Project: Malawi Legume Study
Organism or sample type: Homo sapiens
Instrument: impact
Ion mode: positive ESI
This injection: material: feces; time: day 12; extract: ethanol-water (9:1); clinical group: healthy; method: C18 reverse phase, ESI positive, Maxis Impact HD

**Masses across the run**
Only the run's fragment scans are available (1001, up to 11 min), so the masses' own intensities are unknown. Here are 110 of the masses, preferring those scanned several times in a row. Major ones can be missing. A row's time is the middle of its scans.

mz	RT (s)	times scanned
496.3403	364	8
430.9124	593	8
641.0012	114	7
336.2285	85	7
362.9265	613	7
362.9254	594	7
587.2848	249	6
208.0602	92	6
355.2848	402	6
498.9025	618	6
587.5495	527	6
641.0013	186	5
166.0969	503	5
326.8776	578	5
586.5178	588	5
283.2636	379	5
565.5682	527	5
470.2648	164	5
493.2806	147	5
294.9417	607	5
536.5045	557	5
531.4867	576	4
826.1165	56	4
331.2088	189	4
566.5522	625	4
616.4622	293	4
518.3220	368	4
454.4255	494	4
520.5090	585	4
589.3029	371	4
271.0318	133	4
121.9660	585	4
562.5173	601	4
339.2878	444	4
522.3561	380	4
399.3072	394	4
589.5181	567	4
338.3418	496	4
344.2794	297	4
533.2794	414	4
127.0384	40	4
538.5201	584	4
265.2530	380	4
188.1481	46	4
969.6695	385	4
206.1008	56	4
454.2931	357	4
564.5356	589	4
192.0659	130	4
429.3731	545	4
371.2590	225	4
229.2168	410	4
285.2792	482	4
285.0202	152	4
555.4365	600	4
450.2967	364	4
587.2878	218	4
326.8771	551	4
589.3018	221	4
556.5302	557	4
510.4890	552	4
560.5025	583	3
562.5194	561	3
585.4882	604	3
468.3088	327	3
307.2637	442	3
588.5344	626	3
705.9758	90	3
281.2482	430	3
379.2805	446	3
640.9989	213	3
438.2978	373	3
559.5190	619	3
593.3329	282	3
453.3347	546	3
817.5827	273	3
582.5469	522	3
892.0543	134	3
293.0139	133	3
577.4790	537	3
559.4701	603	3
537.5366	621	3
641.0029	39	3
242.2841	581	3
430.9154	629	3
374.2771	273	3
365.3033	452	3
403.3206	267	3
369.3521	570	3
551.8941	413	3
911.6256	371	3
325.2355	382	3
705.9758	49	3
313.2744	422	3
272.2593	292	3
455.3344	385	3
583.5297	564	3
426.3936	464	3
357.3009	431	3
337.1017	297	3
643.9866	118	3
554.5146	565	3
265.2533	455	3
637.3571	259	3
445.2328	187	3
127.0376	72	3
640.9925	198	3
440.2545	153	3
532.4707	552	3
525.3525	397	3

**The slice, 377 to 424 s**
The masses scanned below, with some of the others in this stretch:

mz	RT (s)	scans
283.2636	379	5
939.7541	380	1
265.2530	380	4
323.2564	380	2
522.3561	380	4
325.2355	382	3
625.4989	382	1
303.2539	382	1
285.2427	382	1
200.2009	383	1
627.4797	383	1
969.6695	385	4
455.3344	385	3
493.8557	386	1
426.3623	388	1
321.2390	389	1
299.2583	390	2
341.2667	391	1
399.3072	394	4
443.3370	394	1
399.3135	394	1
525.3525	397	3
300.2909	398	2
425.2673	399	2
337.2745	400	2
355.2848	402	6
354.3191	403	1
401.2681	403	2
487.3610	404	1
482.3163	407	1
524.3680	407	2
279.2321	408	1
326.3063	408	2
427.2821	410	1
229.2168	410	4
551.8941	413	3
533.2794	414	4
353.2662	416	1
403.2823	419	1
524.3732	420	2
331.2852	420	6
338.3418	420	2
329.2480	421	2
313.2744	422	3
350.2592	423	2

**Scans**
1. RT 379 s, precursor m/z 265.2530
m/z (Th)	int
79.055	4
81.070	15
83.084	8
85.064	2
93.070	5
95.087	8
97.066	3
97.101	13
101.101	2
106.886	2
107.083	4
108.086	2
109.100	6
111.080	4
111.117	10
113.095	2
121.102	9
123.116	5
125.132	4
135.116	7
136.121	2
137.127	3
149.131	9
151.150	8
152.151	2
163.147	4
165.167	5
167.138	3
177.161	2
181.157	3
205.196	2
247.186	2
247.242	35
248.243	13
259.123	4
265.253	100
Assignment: The ion is C18H33O+. Confidence 1.00. Likely class: Fatty Acyls.
Fragment ions: m/z 79.055 C6H7+ (loss of C12H26O) | m/z 81.070 C6H9+ (loss of C12H24O) | m/z 85.064 C5H9O+ (loss of C13H24) | m/z 93.070 C7H9+ (loss of C11H24O) | m/z 97.101 C7H13+ (loss of C11H20O) | m/z 111.080 C7H11O+ (loss of C11H22) | m/z 111.117 C8H15+ (loss of C10H18O) | m/z 121.102 C9H13+ (loss of C9H20O) | m/z 123.116 C9H15+ (loss of C9H18O) | m/z 125.132 C9H17+ (loss of C9H16O) | m/z 163.147 C12H19+ (loss of C6H14O) | m/z 205.196 C15H25+ (loss of C3H8O) | m/z 247.242 C18H31+ (loss of H2O) | m/z 265.253 precursor

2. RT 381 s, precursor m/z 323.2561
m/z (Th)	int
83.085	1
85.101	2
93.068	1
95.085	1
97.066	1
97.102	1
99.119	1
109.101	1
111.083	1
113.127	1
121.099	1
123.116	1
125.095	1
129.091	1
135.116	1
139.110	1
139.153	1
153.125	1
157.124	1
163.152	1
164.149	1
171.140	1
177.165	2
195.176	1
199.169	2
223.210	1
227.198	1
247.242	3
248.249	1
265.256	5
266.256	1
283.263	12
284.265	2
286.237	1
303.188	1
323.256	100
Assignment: Ion formula probably C18H36NaO3+. Confidence 0.85.
Fragment ions: m/z 83.085 C6H11+ | m/z 85.101 C6H13+ | m/z 95.085 C7H11+ | m/z 97.102 C7H13+ | m/z 109.101 C8H13+ | m/z 123.116 C9H15+ | m/z 125.095 C8H13O+ | m/z 129.091 C7H13O2+ (loss of C11H23NaO) | m/z 139.110 C7H16NaO+ (loss of C11H20O2) | m/z 153.125 C8H18NaO+ (loss of C10H18O2) | m/z 199.169 C12H23O2+ (loss of C6H13NaO) | m/z 247.242 C18H31+ | m/z 283.263 C18H35O2+ (loss of HNaO) | m/z 323.256 precursor

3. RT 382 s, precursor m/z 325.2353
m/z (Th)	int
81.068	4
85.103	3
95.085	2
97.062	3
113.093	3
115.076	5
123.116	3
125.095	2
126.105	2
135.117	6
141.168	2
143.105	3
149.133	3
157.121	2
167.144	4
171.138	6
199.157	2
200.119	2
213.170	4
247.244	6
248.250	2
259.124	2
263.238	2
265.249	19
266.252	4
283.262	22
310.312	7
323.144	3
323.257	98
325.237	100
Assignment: The ion is C17H34NaO4+. This ion alone may not settle the call.

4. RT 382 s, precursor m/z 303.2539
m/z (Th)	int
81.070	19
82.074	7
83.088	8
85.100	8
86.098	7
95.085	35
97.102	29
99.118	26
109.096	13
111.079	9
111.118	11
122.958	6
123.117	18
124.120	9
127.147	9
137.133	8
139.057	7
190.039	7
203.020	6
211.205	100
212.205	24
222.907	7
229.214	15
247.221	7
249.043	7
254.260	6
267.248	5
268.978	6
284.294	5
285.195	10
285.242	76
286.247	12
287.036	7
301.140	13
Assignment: Tentatively the lipid MG 14:0 (C17H34O4, [M+H]+). This scan alone may not settle the call. Confidence 0.54.
Fragment ions: m/z 81.070 C6H9+ | m/z 85.100 C6H13+ | m/z 95.085 C7H11+ | m/z 97.102 C7H13+ | m/z 99.118 C7H15+ | m/z 123.117 C9H15+ | m/z 137.133 C10H17+ | m/z 211.205 C14H27O+ (loss of C3H8O3) | m/z 285.242 C17H33O3+ (loss of H2O)

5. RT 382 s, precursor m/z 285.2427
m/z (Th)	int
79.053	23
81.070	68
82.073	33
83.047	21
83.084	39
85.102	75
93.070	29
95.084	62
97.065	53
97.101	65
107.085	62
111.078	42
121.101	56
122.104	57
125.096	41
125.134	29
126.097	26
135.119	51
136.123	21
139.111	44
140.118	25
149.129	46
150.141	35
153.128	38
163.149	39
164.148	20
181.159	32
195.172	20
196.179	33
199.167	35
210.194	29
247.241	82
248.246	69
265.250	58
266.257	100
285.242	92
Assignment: The ion is C17H33O3+. This scan alone may not settle the call.

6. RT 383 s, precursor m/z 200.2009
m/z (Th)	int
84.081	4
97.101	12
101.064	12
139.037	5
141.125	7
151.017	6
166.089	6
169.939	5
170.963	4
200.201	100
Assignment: C12H26NO+; most likely C12H25NO as [M+H]+. No structure assigned.

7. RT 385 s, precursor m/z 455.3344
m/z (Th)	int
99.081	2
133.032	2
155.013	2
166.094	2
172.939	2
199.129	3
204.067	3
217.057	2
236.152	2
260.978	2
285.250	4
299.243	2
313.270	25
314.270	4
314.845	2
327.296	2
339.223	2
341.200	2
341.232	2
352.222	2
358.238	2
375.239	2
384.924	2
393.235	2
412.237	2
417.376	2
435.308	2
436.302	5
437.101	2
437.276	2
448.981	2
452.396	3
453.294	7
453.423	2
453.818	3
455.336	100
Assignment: Ion formula probably C24H48NaO6+. This scan alone may not settle the call.

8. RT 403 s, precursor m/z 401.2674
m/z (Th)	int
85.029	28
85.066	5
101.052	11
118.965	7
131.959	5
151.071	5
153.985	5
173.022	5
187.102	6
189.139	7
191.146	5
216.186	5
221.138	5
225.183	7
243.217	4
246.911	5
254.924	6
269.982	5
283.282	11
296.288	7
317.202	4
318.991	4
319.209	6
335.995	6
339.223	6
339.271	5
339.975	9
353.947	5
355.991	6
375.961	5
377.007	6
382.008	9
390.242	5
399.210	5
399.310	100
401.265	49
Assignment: Ion formula probably C23H38NaO4+. This ion alone may not settle the call. Some main peaks are unassigned, so the spectrum may be mixed.

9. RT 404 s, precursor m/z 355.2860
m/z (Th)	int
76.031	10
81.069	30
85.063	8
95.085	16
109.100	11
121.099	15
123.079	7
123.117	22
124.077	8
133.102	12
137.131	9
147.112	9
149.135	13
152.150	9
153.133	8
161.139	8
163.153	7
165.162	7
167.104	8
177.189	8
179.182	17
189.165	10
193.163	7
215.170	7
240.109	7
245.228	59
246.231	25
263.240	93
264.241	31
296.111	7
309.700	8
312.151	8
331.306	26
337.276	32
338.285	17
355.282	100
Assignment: Mass differences fit H2O to 337.276. By mass alone: 123.117 C9H15+, 95.085 C7H11+.

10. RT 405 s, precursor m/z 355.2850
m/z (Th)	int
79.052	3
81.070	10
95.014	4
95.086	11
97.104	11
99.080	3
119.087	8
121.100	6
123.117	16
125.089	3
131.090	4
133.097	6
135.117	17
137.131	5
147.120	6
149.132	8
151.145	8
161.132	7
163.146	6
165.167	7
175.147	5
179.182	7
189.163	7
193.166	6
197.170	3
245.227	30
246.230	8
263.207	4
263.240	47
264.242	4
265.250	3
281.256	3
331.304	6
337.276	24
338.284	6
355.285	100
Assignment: The ion is C21H39O4+. This scan alone may not settle the call.

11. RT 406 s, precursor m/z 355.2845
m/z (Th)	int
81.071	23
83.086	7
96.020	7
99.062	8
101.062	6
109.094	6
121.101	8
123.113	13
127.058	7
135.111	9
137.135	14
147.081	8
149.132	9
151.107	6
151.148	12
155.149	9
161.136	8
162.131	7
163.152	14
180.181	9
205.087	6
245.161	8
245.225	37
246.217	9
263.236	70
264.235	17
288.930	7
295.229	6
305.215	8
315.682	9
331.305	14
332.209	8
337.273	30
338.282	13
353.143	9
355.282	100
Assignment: Mass differences fit H2O to 337.273. By mass alone: 151.148 C11H19+, 151.107 C5H15N2O3+, 149.132 C11H17+, 121.101 C9H13+, 83.086 C6H11+.

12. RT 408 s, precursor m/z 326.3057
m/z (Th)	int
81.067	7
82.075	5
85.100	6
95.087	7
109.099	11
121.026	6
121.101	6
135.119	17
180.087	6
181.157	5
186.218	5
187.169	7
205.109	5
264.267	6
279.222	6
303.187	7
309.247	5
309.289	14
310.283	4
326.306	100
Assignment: The ion is C20H40NO2+.

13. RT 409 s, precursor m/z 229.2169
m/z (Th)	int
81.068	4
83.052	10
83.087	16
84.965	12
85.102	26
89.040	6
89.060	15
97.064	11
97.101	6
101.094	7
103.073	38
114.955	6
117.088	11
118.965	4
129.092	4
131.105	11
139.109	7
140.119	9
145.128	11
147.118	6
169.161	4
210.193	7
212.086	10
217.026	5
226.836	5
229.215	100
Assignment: C14H29O2+; most likely C14H28O2 as [M+H]+. No structure assigned.

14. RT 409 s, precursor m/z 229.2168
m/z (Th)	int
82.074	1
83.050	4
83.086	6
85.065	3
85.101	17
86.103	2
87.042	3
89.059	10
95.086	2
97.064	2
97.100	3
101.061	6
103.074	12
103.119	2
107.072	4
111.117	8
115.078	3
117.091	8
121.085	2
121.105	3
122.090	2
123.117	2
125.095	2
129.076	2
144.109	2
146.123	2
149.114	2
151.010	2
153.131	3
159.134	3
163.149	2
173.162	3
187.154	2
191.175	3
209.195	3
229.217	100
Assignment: The ion is C14H29O2+. This scan alone may not settle the call. Confidence 0.97.
Ranked candidates for C14H28O2 [M+H]+: Ethyl dodecanoate, CCCCCCCCCCCC(=O)OCC: 0.10 | Methyl tridecanoate, CCCCCCCCCCCCC(=O)OC: 0.07 | 7,11-dimethyldodecanoic acid, CC(C)CCCC(C)CCCCCC(=O)O: 0.05 | something else: 0.78
Fragment ions: m/z 83.086 C6H11+ (loss of C8H18O2) | m/z 85.065 C5H9O+ (loss of C9H20O) | m/z 85.101 C6H13+ (loss of C8H16O2) | m/z 95.086 C7H11+ | m/z 97.064 C6H9O+ | m/z 97.100 C7H13+ (loss of C7H16O2) | m/z 101.061 C5H9O2+ (loss of C9H20) | m/z 103.074 C5H11O2+ (loss of C9H18) | m/z 111.117 C8H15+ (loss of C6H14O2) | m/z 117.091 C6H13O2+ (loss of C8H16) | m/z 123.117 C9H15+ | m/z 229.217 precursor

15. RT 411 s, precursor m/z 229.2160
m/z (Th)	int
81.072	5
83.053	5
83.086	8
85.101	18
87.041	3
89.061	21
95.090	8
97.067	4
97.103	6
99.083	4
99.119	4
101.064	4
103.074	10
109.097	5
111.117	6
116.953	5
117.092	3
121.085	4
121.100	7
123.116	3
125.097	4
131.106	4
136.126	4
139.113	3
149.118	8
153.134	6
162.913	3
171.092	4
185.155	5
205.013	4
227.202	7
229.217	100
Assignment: The ion is C14H29O2+. This scan alone may not settle the call.

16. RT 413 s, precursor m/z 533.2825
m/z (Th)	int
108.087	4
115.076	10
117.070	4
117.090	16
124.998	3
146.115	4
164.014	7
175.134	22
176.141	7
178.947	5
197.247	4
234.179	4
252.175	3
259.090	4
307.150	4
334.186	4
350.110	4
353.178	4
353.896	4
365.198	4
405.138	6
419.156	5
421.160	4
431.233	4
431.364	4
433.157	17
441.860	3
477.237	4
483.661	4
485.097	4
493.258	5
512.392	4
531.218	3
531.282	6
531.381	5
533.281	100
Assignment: Ion formula probably C35H37N2O3+. This scan alone may not settle the call.

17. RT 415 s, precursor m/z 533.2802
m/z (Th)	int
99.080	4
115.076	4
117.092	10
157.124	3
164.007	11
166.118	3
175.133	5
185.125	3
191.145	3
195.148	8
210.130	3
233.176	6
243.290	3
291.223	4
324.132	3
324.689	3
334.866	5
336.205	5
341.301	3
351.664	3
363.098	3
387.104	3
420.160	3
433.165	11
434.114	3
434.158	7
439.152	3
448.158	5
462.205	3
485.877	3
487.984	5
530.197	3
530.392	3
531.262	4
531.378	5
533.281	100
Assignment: The ion is C35H37N2O3+. This scan alone may not settle the call.

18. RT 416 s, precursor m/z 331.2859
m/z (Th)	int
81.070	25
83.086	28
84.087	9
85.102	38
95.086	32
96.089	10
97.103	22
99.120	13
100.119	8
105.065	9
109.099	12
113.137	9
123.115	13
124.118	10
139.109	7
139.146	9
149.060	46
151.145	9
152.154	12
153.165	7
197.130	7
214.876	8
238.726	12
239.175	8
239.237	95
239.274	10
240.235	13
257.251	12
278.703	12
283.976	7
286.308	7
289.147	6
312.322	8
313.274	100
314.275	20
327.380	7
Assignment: C19H39O4+; most likely C19H38O4 as [M+H]+. No structure assigned. This scan alone may not settle the call. Confidence 0.87.
Fragment ions: m/z 81.070 C6H9+ | m/z 83.086 C6H11+ | m/z 95.086 C7H11+ | m/z 239.237 C16H31O+ (loss of C3H8O3) | m/z 239.274 C17H35+ (loss of C2H4O4) | m/z 313.274 C19H37O3+ (loss of H2O)

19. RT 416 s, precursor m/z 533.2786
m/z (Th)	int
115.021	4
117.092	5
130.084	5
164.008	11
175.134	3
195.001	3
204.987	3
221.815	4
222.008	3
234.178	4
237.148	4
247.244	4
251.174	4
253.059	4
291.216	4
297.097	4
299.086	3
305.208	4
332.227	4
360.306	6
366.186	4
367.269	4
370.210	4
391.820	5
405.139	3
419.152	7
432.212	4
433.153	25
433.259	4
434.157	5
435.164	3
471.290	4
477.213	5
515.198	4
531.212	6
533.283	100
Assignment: Ion formula probably C35H37N2O3+. This scan alone may not settle the call.

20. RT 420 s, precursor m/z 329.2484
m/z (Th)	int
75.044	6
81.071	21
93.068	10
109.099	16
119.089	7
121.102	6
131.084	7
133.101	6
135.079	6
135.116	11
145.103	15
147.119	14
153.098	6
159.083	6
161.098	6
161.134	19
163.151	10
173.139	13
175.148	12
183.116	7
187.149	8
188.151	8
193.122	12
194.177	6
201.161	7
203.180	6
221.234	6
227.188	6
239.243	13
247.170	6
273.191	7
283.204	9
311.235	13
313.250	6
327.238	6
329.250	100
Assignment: The ion is C22H33O2+.

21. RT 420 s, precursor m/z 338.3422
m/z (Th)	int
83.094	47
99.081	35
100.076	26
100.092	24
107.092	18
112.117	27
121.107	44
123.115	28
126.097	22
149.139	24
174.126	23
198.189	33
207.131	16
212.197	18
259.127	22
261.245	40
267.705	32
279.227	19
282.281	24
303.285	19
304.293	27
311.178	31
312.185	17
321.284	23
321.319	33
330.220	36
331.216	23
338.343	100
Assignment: The ion is C22H44NO+. This scan alone may not settle the call.

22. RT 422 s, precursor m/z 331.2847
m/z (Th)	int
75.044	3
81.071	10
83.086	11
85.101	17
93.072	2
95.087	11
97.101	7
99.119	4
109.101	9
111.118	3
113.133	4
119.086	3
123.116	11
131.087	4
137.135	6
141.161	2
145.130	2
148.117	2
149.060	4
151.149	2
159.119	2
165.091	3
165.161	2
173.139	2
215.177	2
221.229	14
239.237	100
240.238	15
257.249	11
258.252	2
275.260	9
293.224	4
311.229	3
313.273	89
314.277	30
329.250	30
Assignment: Tentatively the lipid MG 16:0 (C19H38O4, [M+H]+). Confidence 0.65.
Fragment ions: m/z 81.071 C6H9+ | m/z 83.086 C6H11+ | m/z 85.101 C6H13+ | m/z 97.101 C7H13+ | m/z 109.101 C8H13+ | m/z 123.116 C9H15+ | m/z 239.237 C16H31O+ (loss of C3H8O3) | m/z 257.249 C16H33O2+ (loss of C3H6O2) | m/z 313.273 C19H37O3+ (loss of H2O)

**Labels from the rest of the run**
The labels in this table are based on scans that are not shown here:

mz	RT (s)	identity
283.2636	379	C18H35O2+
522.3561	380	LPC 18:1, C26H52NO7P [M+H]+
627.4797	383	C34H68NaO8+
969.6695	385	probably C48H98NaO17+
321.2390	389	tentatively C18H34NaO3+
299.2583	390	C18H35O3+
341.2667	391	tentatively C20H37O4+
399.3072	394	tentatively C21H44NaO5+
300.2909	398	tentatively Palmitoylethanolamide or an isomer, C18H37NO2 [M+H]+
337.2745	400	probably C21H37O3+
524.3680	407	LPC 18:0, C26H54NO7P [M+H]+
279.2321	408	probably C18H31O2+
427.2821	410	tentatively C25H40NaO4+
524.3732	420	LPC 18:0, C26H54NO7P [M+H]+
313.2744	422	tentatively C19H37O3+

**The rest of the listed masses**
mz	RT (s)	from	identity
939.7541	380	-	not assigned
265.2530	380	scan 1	C18H33O+
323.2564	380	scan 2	tentatively C18H36NaO3+
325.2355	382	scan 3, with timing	probably [M+Na]+ of the molecule that gives 303.2539 (tentatively MG 14:0)
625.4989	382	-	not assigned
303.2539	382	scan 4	tentatively MG 14:0, C17H34O4 [M+H]+
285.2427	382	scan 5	probably C17H33O3+
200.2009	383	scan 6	probably C12H25NO [M+H]+
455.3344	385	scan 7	tentatively C24H48NaO6+
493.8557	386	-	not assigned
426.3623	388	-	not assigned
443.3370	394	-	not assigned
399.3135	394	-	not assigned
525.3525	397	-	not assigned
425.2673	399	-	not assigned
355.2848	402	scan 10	probably C21H39O4+
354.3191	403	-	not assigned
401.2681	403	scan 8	tentatively C23H38NaO4+ (the spectrum may be mixed)
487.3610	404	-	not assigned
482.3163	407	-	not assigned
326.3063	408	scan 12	probably C20H40NO2+
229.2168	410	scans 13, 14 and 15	probably C14H28O2 [M+H]+
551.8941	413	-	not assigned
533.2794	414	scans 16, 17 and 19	tentatively C35H37N2O3+
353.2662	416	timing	probably [M+Na]+ of the molecule that gives 331.2852 (tentatively MG 16:0)
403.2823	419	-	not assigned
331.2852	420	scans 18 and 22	tentatively MG 16:0, C19H38O4 [M+H]+
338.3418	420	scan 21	probably C22H44NO+
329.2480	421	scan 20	probably C22H33O2+
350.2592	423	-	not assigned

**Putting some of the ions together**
- At 382 s, 2 masses probably come from one molecule, tentatively MG 14:0 (C17H34O4): 303.2539 [M+H]+ and 325.2355 [M+Na]+.
- At 420 s, 2 masses probably come from one molecule, tentatively MG 16:0 (C19H38O4): 331.2852 [M+H]+ and 353.2662 [M+Na]+.